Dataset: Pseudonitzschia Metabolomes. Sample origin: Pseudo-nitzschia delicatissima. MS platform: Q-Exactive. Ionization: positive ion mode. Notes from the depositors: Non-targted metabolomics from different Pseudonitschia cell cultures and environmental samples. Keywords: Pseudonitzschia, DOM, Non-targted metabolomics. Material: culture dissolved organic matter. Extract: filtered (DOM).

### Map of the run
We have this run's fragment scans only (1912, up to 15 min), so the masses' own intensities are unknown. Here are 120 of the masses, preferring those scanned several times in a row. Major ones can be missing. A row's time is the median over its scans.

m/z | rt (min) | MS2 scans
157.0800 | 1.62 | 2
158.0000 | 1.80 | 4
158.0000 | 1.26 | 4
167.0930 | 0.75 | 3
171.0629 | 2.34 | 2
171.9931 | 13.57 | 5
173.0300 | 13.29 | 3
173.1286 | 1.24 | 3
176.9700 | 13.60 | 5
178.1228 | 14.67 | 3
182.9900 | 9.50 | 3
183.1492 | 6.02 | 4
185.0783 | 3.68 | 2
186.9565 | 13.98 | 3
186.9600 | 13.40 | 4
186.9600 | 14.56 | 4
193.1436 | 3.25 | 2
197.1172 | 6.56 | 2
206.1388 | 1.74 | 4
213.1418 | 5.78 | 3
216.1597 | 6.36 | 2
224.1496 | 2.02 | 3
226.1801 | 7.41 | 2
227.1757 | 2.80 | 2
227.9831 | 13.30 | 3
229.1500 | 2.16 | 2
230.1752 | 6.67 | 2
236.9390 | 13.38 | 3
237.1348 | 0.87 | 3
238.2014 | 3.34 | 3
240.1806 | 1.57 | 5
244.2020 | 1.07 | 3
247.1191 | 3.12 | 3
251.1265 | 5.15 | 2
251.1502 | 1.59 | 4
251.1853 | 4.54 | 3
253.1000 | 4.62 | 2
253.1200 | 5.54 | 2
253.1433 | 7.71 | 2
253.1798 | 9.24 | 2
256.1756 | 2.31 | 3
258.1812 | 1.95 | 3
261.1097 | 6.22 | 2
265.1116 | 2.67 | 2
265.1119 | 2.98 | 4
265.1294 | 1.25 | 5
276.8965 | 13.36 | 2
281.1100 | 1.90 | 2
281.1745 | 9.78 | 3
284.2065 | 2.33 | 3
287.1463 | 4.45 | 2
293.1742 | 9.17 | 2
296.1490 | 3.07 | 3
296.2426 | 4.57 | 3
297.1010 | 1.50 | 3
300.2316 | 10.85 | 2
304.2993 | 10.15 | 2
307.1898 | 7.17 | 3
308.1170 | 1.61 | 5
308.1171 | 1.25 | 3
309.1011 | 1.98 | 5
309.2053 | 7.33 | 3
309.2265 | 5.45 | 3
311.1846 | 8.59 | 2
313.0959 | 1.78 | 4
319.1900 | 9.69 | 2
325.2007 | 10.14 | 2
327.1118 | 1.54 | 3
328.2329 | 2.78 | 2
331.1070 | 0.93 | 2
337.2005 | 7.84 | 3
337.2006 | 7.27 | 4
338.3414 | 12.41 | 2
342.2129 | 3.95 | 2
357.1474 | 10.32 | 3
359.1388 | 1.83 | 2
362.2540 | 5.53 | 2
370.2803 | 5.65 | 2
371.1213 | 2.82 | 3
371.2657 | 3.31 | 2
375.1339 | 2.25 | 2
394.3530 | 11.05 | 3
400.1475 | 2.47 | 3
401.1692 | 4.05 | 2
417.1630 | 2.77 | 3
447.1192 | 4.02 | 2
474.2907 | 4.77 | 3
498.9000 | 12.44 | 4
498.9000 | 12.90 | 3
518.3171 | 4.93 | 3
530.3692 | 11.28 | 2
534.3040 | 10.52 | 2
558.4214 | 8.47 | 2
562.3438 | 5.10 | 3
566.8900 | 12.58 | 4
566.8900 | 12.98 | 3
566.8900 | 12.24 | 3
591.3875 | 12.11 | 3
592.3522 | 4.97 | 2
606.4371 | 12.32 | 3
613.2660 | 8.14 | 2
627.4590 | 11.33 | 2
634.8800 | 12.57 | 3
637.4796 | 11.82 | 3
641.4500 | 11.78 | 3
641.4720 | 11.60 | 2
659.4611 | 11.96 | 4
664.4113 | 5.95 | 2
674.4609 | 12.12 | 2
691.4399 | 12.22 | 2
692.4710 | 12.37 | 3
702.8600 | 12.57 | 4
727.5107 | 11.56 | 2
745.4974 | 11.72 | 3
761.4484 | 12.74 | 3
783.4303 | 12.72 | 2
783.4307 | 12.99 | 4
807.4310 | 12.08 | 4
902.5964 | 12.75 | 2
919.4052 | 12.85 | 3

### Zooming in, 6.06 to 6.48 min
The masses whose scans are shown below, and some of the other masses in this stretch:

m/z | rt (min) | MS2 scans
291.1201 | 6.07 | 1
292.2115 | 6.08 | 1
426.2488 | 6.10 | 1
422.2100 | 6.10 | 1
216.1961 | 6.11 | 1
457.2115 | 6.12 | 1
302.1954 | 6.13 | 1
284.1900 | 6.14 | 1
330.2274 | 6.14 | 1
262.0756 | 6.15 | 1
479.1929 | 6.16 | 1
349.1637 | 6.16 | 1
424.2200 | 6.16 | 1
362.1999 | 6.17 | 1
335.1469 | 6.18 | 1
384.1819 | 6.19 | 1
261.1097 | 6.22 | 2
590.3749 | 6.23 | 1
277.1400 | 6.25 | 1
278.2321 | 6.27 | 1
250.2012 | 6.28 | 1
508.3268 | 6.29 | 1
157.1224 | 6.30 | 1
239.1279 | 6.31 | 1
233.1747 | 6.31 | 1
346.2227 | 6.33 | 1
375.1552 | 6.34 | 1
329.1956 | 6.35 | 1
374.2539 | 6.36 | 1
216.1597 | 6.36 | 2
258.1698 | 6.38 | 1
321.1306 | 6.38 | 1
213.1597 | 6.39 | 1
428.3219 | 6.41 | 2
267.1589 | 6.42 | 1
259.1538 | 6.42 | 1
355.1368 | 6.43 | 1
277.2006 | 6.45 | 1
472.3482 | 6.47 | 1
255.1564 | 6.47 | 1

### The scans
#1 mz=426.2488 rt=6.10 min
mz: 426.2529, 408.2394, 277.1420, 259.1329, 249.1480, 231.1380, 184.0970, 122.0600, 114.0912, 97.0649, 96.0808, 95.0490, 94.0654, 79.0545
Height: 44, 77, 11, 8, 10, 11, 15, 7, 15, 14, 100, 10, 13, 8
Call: The ion is C22H36NO7+.
Assigned peaks:
  m/z 426.2529 C22H36NO7+ (precursor)
  m/z 408.2394 C22H34NO6+ (H2O lost)
  m/z 249.1480 C15H21O3+
  m/z 231.1380 C15H19O2+
  m/z 184.0970 C9H14NO3+
  m/z 122.0600 C7H8NO+
  m/z 114.0912 C6H12NO+
  m/z 97.0649 C6H9O+
  m/z 96.0808 C6H10N+
  m/z 95.0490 C6H7O+
  m/z 94.0654 C6H8N+
  m/z 79.0545 C6H7+

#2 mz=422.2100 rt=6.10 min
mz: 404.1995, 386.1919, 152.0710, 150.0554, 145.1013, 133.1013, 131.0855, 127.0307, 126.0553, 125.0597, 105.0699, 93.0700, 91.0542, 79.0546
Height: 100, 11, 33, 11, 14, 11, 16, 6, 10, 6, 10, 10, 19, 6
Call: Tentative formulas, best first: C23H33ClNO4+ 0.18; C21H32N3O4S+ 0.08. Precursor loses H2O to 404.1995. Small ions: 152.0710 C8H10NO2+, 145.1013 C11H13+, 133.1013 C10H13+, 131.0855 C10H11+, 126.0553 C6H8NO2+, 125.0597 C7H9O2+, 105.0699 C8H9+, 93.0700 C7H9+, 91.0542 C7H7+, 79.0546 C6H7+. Commonly read as 91.0542 (benzyl or tropylium), though other structures fit.

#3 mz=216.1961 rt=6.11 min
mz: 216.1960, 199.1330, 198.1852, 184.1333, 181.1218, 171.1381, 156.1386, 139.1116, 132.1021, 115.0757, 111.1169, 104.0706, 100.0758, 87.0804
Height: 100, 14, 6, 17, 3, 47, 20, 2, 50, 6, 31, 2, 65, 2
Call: The ion is C12H26NO2+.
Assigned peaks:
  m/z 216.1960 C12H26NO2+ (precursor)
  m/z 198.1852 C12H24NO+ (H2O lost)
  m/z 171.1381 C10H19O2+ (C2H7N lost)
  m/z 156.1386 C9H18NO+ (C3H8O lost)
  m/z 132.1021 C6H14NO2+ (C6H12 lost)
  m/z 115.0757 C6H11O2+
  m/z 111.1169 C8H15+
  m/z 100.0758 C5H10NO+

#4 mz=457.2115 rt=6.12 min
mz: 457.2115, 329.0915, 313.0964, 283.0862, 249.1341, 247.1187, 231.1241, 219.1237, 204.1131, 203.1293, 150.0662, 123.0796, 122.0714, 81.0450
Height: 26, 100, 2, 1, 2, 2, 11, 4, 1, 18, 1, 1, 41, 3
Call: Tentative formulas, best first: C20H33N4O6S+ 0.36. Small ions: 122.0714 C6H8N3+.

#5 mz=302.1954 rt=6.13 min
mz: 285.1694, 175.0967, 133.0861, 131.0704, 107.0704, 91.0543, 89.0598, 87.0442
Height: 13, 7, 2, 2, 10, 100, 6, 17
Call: Likely 2-[2-[2-(2-phenylmethoxyethoxy)ethoxy]ethoxy]ethanol, OCCOCCOCCOCCOCc1ccccc1 (C15H24O5, [M+NH4]+).
Chance of each structure for C15H24O5 [M+NH4]+:
  74% 2-[2-[2-(2-phenylmethoxyethoxy)ethoxy]ethoxy]ethanol, OCCOCCOCCOCCOCc1ccccc1
  26% none of these
Assigned peaks:
  m/z 285.1694 C15H25O5+ (NH3 lost)
  m/z 175.0967 C8H15O4+
  m/z 107.0704 C4H11O3+ from *OCCOCCO
  m/z 91.0543 C7H7+ benzyl/tropylium
  m/z 89.0598 C4H9O2+ from *CCOCCO
  m/z 87.0442 C4H7O2+

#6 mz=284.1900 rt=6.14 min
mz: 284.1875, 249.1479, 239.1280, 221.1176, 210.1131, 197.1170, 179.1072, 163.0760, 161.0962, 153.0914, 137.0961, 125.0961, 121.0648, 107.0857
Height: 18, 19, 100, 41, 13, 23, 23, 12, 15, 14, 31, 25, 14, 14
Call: Small ions: 107.0857 C8H11+.

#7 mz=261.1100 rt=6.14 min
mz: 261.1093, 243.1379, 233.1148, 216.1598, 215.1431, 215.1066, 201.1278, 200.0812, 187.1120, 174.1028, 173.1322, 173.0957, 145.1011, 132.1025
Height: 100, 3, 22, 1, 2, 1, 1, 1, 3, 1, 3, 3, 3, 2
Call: The ion is C13H18NaO4+. Possibly formed in the source.
Assigned peaks:
  m/z 261.1093 C13H18NaO4+ (precursor)
  m/z 233.1148 C12H18NaO3+ (CO lost)
  m/z 187.1120 C13H15O+
  m/z 173.0957 C12H13O+
  m/z 145.1011 C11H13+

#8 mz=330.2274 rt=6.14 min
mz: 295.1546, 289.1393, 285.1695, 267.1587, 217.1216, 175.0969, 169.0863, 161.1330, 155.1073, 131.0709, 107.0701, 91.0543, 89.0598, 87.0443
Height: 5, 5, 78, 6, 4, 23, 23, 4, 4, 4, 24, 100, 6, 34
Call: The ion is C17H32NO5+.
Assigned peaks:
  m/z 285.1695 C15H25O5+ (C2H7N lost)
  m/z 267.1587 C15H23O4+
  m/z 175.0969 C8H15O4+
  m/z 169.0863 C9H13O3+
  m/z 107.0701 C4H11O3+
  m/z 91.0543 C7H7+
  m/z 87.0443 C4H7O2+

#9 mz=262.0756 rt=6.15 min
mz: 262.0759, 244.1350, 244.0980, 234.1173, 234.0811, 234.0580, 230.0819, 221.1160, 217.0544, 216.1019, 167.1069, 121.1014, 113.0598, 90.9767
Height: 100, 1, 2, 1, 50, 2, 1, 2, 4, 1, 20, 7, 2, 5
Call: Reads as metal adduct ion.

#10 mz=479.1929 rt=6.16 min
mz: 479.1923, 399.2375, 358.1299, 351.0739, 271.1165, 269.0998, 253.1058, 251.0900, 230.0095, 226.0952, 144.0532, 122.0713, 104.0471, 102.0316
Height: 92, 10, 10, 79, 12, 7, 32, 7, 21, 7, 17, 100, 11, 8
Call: Tentative formulas, best first: C25H27N4O6+ 0.13. Precursor loses SO3 to 399.2375. Small ions: 122.0713 C6H8N3+.

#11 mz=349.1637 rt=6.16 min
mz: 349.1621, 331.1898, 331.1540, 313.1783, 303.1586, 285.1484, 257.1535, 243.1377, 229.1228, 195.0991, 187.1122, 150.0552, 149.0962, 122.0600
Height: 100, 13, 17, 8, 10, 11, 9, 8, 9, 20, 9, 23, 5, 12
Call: Precursor loses H2O to 331.1540, CH2O2 to 303.1586, CH2O2 + H2O to 285.1484. Small ions: 149.0962 C10H13O+, 122.0600 C7H8NO+.

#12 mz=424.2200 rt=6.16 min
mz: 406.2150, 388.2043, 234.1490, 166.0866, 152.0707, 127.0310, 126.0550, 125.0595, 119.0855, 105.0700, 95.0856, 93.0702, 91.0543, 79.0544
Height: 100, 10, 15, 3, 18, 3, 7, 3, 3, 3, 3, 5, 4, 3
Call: Small ions: 152.0707 C8H10NO2+, 126.0550 C6H8NO2+.

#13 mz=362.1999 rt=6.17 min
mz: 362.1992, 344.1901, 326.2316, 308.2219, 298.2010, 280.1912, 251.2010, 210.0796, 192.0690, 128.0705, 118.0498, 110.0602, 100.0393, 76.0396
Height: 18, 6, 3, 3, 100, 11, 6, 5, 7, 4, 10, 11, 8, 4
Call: C17H32NO5S+; most likely C17H31NO5S as [M+H]+. No structure assigned. Another ion of the same compound would help confirm this.
Assigned peaks:
  m/z 362.1992 C17H32NO5S+ (precursor)
  m/z 344.1901 C17H30NO4S+ (H2O lost)
  m/z 298.2010 C16H28NO4+ (CH4OS lost)
  m/z 280.1912 C16H26NO3+
  m/z 251.2010 C16H27O2+
  m/z 210.0796 C7H16NO4S+
  m/z 192.0690 C7H14NO3S+
  m/z 118.0498 C4H8NO3+
  m/z 110.0602 C6H8NO+
  m/z 100.0393 C4H6NO2+
  m/z 76.0396 C2H6NO2+

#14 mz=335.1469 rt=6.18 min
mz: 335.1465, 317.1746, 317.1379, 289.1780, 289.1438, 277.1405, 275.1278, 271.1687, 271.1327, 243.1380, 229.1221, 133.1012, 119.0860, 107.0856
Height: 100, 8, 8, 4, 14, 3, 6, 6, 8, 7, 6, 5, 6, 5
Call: C16H24NaO6+; most likely C16H24O6 as [M+Na]+. No structure assigned. A better scan would help confirm this.
Assigned peaks:
  m/z 335.1465 C16H24NaO6+ (precursor)
  m/z 277.1405 C14H22NaO4+ (C2H2O2 lost)
  m/z 275.1278 C16H19O4+
  m/z 243.1380 C16H19O2+
  m/z 229.1221 C15H17O2+
  m/z 133.1012 C10H13+
  m/z 119.0860 C9H11+
  m/z 107.0856 C8H11+

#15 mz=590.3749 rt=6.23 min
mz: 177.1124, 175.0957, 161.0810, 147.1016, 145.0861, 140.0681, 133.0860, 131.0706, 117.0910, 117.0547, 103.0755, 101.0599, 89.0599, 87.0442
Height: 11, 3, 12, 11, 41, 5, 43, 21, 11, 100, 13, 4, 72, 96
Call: C26H56NO13+; most likely C26H52O13 as [M+NH4]+. No structure assigned. Class: Carboxylic acids and derivatives.
Chance of each structure for C26H52O13 [M+NH4]+:
  8% COC(=O)COCCOCCOCCOCCOCCOCCOCCOCCOCCOCCOC(C)C
  3% CCOCCOCCOCCOCCOCCOCCOCCOCCOCCOCCOCCC(=O)OC
  89% none of these
Assigned peaks:
  m/z 177.1124 C8H17O4+
  m/z 161.0810 C7H13O4+
  m/z 147.1016 C7H15O3+
  m/z 145.0861 C7H13O3+
  m/z 133.0860 C6H13O3+
  m/z 131.0706 C6H11O3+
  m/z 117.0910 C6H13O2+
  m/z 117.0547 C5H9O3+
  m/z 103.0755 C5H11O2+
  m/z 101.0599 C5H9O2+
  m/z 89.0599 C4H9O2+
  m/z 87.0442 C4H7O2+

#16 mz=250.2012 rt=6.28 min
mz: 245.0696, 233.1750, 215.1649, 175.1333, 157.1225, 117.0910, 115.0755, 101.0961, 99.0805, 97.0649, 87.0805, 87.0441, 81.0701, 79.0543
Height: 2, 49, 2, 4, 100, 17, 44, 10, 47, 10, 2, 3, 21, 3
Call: C12H28NO4+; most likely C12H24O4 as [M+NH4]+. No structure assigned.
Assigned peaks:
  m/z 233.1750 C12H25O4+ (NH3 lost)
  m/z 175.1333 C9H19O3+ (C3H9NO lost)
  m/z 157.1225 C9H17O2+
  m/z 117.0910 C6H13O2+
  m/z 115.0755 C6H11O2+
  m/z 101.0961 C6H13O+
  m/z 99.0805 C6H11O+
  m/z 97.0649 C6H9O+
  m/z 81.0701 C6H9+

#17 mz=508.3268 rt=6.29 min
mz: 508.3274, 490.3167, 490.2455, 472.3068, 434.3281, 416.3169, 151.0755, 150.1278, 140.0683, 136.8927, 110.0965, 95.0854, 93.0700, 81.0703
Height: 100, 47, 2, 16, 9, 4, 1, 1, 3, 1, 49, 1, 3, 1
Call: The ion is C28H46NO7+.
Assigned peaks:
  m/z 508.3274 C28H46NO7+ (precursor)
  m/z 490.3167 C28H44NO6+ (H2O lost)
  m/z 472.3068 C28H42NO5+ (2 H2O lost)
  m/z 434.3281 C26H44NO4+ (C2H2O3 lost)
  m/z 416.3169 C26H42NO3+ (C2H4O4 lost)
  m/z 110.0965 C7H12N+
  m/z 93.0700 C7H9+

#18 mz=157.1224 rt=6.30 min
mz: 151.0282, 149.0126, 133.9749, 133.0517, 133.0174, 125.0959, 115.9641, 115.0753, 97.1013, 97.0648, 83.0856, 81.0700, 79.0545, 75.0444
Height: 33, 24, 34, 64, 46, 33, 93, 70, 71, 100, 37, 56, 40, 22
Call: C9H17O2+; most likely C9H16O2 as [M+H]+. No structure assigned.
Assigned peaks:
  m/z 125.0959 C8H13O+ (CH4O lost)
  m/z 115.0753 C6H11O2+ (C3H6 lost)
  m/z 97.1013 C7H13+ (C2H4O2 lost)
  m/z 97.0648 C6H9O+ (C3H8O lost)
  m/z 83.0856 C6H11+ (C3H6O2 lost)
  m/z 81.0700 C6H9+ (C3H8O2 lost)
  m/z 79.0545 C6H7+
  m/z 75.0444 C3H7O2+ (C6H10 lost)

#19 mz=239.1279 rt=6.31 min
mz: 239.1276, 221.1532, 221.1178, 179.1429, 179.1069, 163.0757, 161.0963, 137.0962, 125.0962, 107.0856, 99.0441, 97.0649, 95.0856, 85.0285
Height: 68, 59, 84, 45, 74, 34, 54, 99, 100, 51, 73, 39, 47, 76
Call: C13H19O4+; most likely C13H18O4 as [M+H]+. No structure assigned.
Assigned peaks:
  m/z 239.1276 C13H19O4+ (precursor)
  m/z 221.1178 C13H17O3+ (H2O lost)
  m/z 179.1069 C11H15O2+ (C2H4O2 lost)
  m/z 163.0757 C10H11O2+ (C3H8O2 lost)
  m/z 161.0963 C11H13O+ (C2H6O3 lost)
  m/z 137.0962 C9H13O+
  m/z 125.0962 C8H13O+
  m/z 107.0856 C8H11+
  m/z 99.0441 C5H7O2+
  m/z 97.0649 C6H9O+
  m/z 95.0856 C7H11+
  m/z 85.0285 C4H5O2+

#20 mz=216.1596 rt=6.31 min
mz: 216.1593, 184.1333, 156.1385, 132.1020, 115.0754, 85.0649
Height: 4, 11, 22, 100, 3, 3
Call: C11H22NO3+; most likely C11H21NO3 as [M+H]+. No structure assigned. Class: Carboxylic acids and derivatives.
Assigned peaks:
  m/z 216.1593 C11H22NO3+ (precursor)
  m/z 184.1333 C10H18NO2+ (CH4O lost)
  m/z 156.1385 C9H18NO+ (C2H4O2 lost)
  m/z 132.1020 C6H14NO2+ (C5H8O lost)

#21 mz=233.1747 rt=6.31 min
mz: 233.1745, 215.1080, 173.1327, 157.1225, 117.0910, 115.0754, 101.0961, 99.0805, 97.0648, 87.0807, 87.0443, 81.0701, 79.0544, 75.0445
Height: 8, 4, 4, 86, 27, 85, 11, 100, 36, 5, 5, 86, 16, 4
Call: Elutes with scan 16, and the two masses fit one molecule, C12H24O4, as [M+NH4]+ there and [M+H]+ here. The ion is then C12H25O4+.
Assigned peaks:
  m/z 233.1745 C12H25O4+ (precursor)
  m/z 157.1225 C9H17O2+ (C3H8O2 lost)
  m/z 117.0910 C6H13O2+
  m/z 115.0754 C6H11O2+
  m/z 101.0961 C6H13O+
  m/z 99.0805 C6H11O+
  m/z 97.0648 C6H9O+
  m/z 87.0807 C5H11O+
  m/z 87.0443 C4H7O2+
  m/z 81.0701 C6H9+
  m/z 79.0544 C6H7+
  m/z 75.0445 C3H7O2+

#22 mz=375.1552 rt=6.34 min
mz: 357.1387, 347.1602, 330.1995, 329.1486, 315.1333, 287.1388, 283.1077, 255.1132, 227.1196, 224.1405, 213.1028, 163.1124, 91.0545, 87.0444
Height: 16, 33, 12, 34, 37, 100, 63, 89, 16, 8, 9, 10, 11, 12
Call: C19H23N2O6+; most likely C19H22N2O6 as [M+H]+. No structure assigned.
Chance of each structure for C19H22N2O6 [M+H]+:
  8% COC(=O)CCc1c(C=O)[nH]c(C=C2NC(=O)C(CCC(=O)O)=C2C)c1C (in silico)
  4% Cc1c(C=O)[nH]c(Cc2[nH]c(C=O)c(C)c2CCC(=O)O)c1CCC(=O)O
  3% COC(=O)CCc1c(C=C2NC(=O)C(C)=C2CCC(=O)O)[nH]c(C=O)c1C (in silico)
  3% COC(=O)CCC1=C(C)C(=O)NC1=Cc1[nH]c(C=O)c(C)c1CCC(=O)O (in silico)
  82% none of these
Assigned peaks:
  m/z 347.1602 C18H23N2O5+ (CO lost)
  m/z 329.1486 C18H21N2O4+ (CH2O2 lost)
  m/z 315.1333 C17H19N2O4+ (C2H4O2 lost)
  m/z 287.1388 C16H19N2O3+ (C3H4O3 lost)
  m/z 283.1077 C16H15N2O3+ (C3H8O3 lost)
  m/z 255.1132 C15H15N2O2+
  m/z 213.1028 C13H13N2O+
  m/z 163.1124 C11H15O+
  m/z 91.0545 C7H7+
  m/z 87.0444 C4H7O2+

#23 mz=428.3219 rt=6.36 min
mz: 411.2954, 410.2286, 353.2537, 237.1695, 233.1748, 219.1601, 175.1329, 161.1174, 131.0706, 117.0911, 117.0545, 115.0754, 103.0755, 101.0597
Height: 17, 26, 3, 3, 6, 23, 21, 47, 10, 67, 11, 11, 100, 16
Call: C20H46NO8+; most likely C20H42O8 as [M+NH4]+. No structure assigned. Class: Glycerolipids.
Assigned peaks:
  m/z 411.2954 C20H43O8+ (NH3 lost)
  m/z 233.1748 C12H25O4+
  m/z 219.1601 C11H23O4+
  m/z 175.1329 C9H19O3+
  m/z 161.1174 C8H17O3+
  m/z 131.0706 C6H11O3+
  m/z 117.0911 C6H13O2+
  m/z 117.0545 C5H9O3+
  m/z 115.0754 C6H11O2+
  m/z 103.0755 C5H11O2+
  m/z 101.0597 C5H9O2+

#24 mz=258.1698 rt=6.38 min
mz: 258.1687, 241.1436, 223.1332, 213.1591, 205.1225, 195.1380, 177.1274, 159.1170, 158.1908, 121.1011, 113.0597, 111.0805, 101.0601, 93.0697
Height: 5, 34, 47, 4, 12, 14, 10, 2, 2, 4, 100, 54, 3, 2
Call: The ion is C13H24NO4+. Class: Lactones.
Assigned peaks:
  m/z 258.1687 C13H24NO4+ (precursor)
  m/z 241.1436 C13H21O4+ (NH3 lost)
  m/z 223.1332 C13H19O3+ (H2O + NH3 lost)
  m/z 205.1225 C13H17O2+ (2 H2O + NH3 lost)
  m/z 195.1380 C12H19O2+ (CH5NO2 lost)
  m/z 177.1274 C12H17O+
  m/z 121.1011 C9H13+
  m/z 113.0597 C6H9O2+
  m/z 111.0805 C7H11O+

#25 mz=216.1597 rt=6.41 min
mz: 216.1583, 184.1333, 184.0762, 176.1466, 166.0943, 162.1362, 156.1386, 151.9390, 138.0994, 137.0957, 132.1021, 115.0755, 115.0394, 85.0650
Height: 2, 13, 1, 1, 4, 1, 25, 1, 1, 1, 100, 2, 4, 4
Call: C11H22NO3+; most likely C11H21NO3 as [M+H]+. No structure assigned.
Assigned peaks:
  m/z 216.1583 C11H22NO3+ (precursor)
  m/z 184.1333 C10H18NO2+ (CH4O lost)
  m/z 156.1386 C9H18NO+ (C2H4O2 lost)
  m/z 132.1021 C6H14NO2+ (C5H8O lost)
  m/z 115.0394 C5H7O3+
  m/z 85.0650 C5H9O+

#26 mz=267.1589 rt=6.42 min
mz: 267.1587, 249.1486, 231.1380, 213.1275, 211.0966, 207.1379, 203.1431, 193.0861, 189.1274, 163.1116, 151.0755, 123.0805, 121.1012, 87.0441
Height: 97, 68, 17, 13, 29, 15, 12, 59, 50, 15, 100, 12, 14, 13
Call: C15H23O4+; most likely C15H22O4 as [M+H]+. No structure assigned.
Assigned peaks:
  m/z 267.1587 C15H23O4+ (precursor)
  m/z 249.1486 C15H21O3+ (H2O lost)
  m/z 231.1380 C15H19O2+ (2 H2O lost)
  m/z 213.1275 C15H17O+ (3 H2O lost)
  m/z 211.0966 C11H15O4+ (C4H8 lost)
  m/z 207.1379 C13H19O2+ (C2H4O2 lost)
  m/z 203.1431 C14H19O+ (CH2O2 + H2O lost)
  m/z 193.0861 C11H13O3+ (C4H10O lost)
  m/z 189.1274 C13H17O+ (C2H6O3 lost)
  m/z 163.1116 C11H15O+
  m/z 151.0755 C9H11O2+
  m/z 123.0805 C8H11O+
  m/z 121.1012 C9H13+
  m/z 87.0441 C4H7O2+

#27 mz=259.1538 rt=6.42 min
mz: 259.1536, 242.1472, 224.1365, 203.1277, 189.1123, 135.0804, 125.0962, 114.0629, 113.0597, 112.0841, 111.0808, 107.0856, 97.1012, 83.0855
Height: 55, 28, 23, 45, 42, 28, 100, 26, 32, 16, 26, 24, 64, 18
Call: The ion is C13H23O5+.
Assigned peaks:
  m/z 259.1536 C13H23O5+ (precursor)
  m/z 203.1277 C10H19O4+ (C3H4O lost)
  m/z 189.1123 C9H17O4+ (C4H6O lost)
  m/z 135.0804 C9H11O+
  m/z 125.0962 C8H13O+
  m/z 113.0597 C6H9O2+
  m/z 111.0808 C7H11O+
  m/z 107.0856 C8H11+
  m/z 97.1012 C7H13+
  m/z 83.0855 C6H11+

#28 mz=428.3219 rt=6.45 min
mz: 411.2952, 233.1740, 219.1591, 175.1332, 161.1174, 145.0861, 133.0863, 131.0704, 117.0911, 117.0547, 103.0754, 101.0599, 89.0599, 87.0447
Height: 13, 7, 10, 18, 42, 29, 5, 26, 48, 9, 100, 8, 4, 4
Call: C20H46NO8+; most likely C20H42O8 as [M+NH4]+. No structure assigned. Class: Glycerolipids.
Assigned peaks:
  m/z 411.2952 C20H43O8+ (NH3 lost)
  m/z 219.1591 C11H23O4+
  m/z 175.1332 C9H19O3+
  m/z 161.1174 C8H17O3+
  m/z 145.0861 C7H13O3+
  m/z 133.0863 C6H13O3+
  m/z 131.0704 C6H11O3+
  m/z 117.0911 C6H13O2+
  m/z 117.0547 C5H9O3+
  m/z 103.0754 C5H11O2+
  m/z 101.0599 C5H9O2+
  m/z 89.0599 C4H9O2+

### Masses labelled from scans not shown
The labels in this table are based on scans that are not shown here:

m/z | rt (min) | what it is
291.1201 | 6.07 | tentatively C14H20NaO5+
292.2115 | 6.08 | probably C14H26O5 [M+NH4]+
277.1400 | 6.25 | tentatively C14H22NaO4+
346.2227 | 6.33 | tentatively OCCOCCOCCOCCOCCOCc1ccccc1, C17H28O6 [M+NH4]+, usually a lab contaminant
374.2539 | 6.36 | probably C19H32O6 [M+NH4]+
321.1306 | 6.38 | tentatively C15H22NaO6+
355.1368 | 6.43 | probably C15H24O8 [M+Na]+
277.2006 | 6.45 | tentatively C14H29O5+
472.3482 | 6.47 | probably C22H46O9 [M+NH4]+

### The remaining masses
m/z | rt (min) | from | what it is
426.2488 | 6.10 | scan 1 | C22H36NO7+
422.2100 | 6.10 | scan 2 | unassigned
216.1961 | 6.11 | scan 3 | C12H26NO2+
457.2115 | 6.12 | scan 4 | unassigned
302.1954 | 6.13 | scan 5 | likely 2-[2-[2-(2-phenylmethoxyethoxy)ethoxy]ethoxy]ethanol, C15H24O5 [M+NH4]+, usually a lab contaminant
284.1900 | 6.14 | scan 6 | unassigned
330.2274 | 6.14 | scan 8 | C17H32NO5+
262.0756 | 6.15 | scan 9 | probably a metal adduct ion
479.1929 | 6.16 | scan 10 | unassigned
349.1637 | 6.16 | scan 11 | unassigned
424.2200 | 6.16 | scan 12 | unassigned
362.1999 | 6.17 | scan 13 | probably C17H31NO5S [M+H]+
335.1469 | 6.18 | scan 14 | probably C16H24O6 [M+Na]+
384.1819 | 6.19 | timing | probably [M+Na]+ of the molecule that gives 362.1999 (C17H31NO5S)
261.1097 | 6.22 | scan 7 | probably C13H18NaO4+
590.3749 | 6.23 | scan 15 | probably C26H52O13 [M+NH4]+
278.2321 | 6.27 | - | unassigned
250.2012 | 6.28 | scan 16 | probably C12H24O4 [M+NH4]+
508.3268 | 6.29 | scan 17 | C28H46NO7+
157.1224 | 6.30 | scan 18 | probably C9H16O2 [M+H]+
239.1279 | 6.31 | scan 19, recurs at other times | probably C13H18O4 [M+H]+ (perhaps background, or a peak's tail)
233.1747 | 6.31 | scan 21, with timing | probably [M+H]+ of the molecule that gives 250.2012 (C12H24O4)
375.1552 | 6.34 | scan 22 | probably C19H22N2O6 [M+H]+
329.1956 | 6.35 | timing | probably [M+H]+ of the molecule that gives 346.2227 (tentatively OCCOCCOCCOCCOCCOCc1ccccc1), usually a lab contaminant
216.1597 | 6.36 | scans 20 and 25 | probably C11H21NO3 [M+H]+
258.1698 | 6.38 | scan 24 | C13H24NO4+, in a PEG-type series, so probably a contaminant
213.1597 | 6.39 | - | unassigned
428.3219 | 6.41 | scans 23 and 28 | probably C20H42O8 [M+NH4]+
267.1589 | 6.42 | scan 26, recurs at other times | probably C15H22O4 [M+H]+ (perhaps background, or a peak's tail)
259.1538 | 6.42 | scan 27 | C13H23O5+
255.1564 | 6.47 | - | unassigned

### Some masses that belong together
- At 6.17 min, 2 masses probably come from one molecule, C17H31NO5S: 362.1999 [M+H]+ and 384.1819 [M+Na]+.
- At 6.28 min, 2 masses probably come from one molecule, C12H24O4: 250.2012 [M+NH4]+ and 233.1747 [M+H]+.
- At 6.33 min, 2 masses probably come from one molecule, tentatively OCCOCCOCCOCCOCCOCc1ccccc1 (C17H28O6), usually a lab contaminant: 346.2227 [M+NH4]+ and 329.1956 [M+H]+.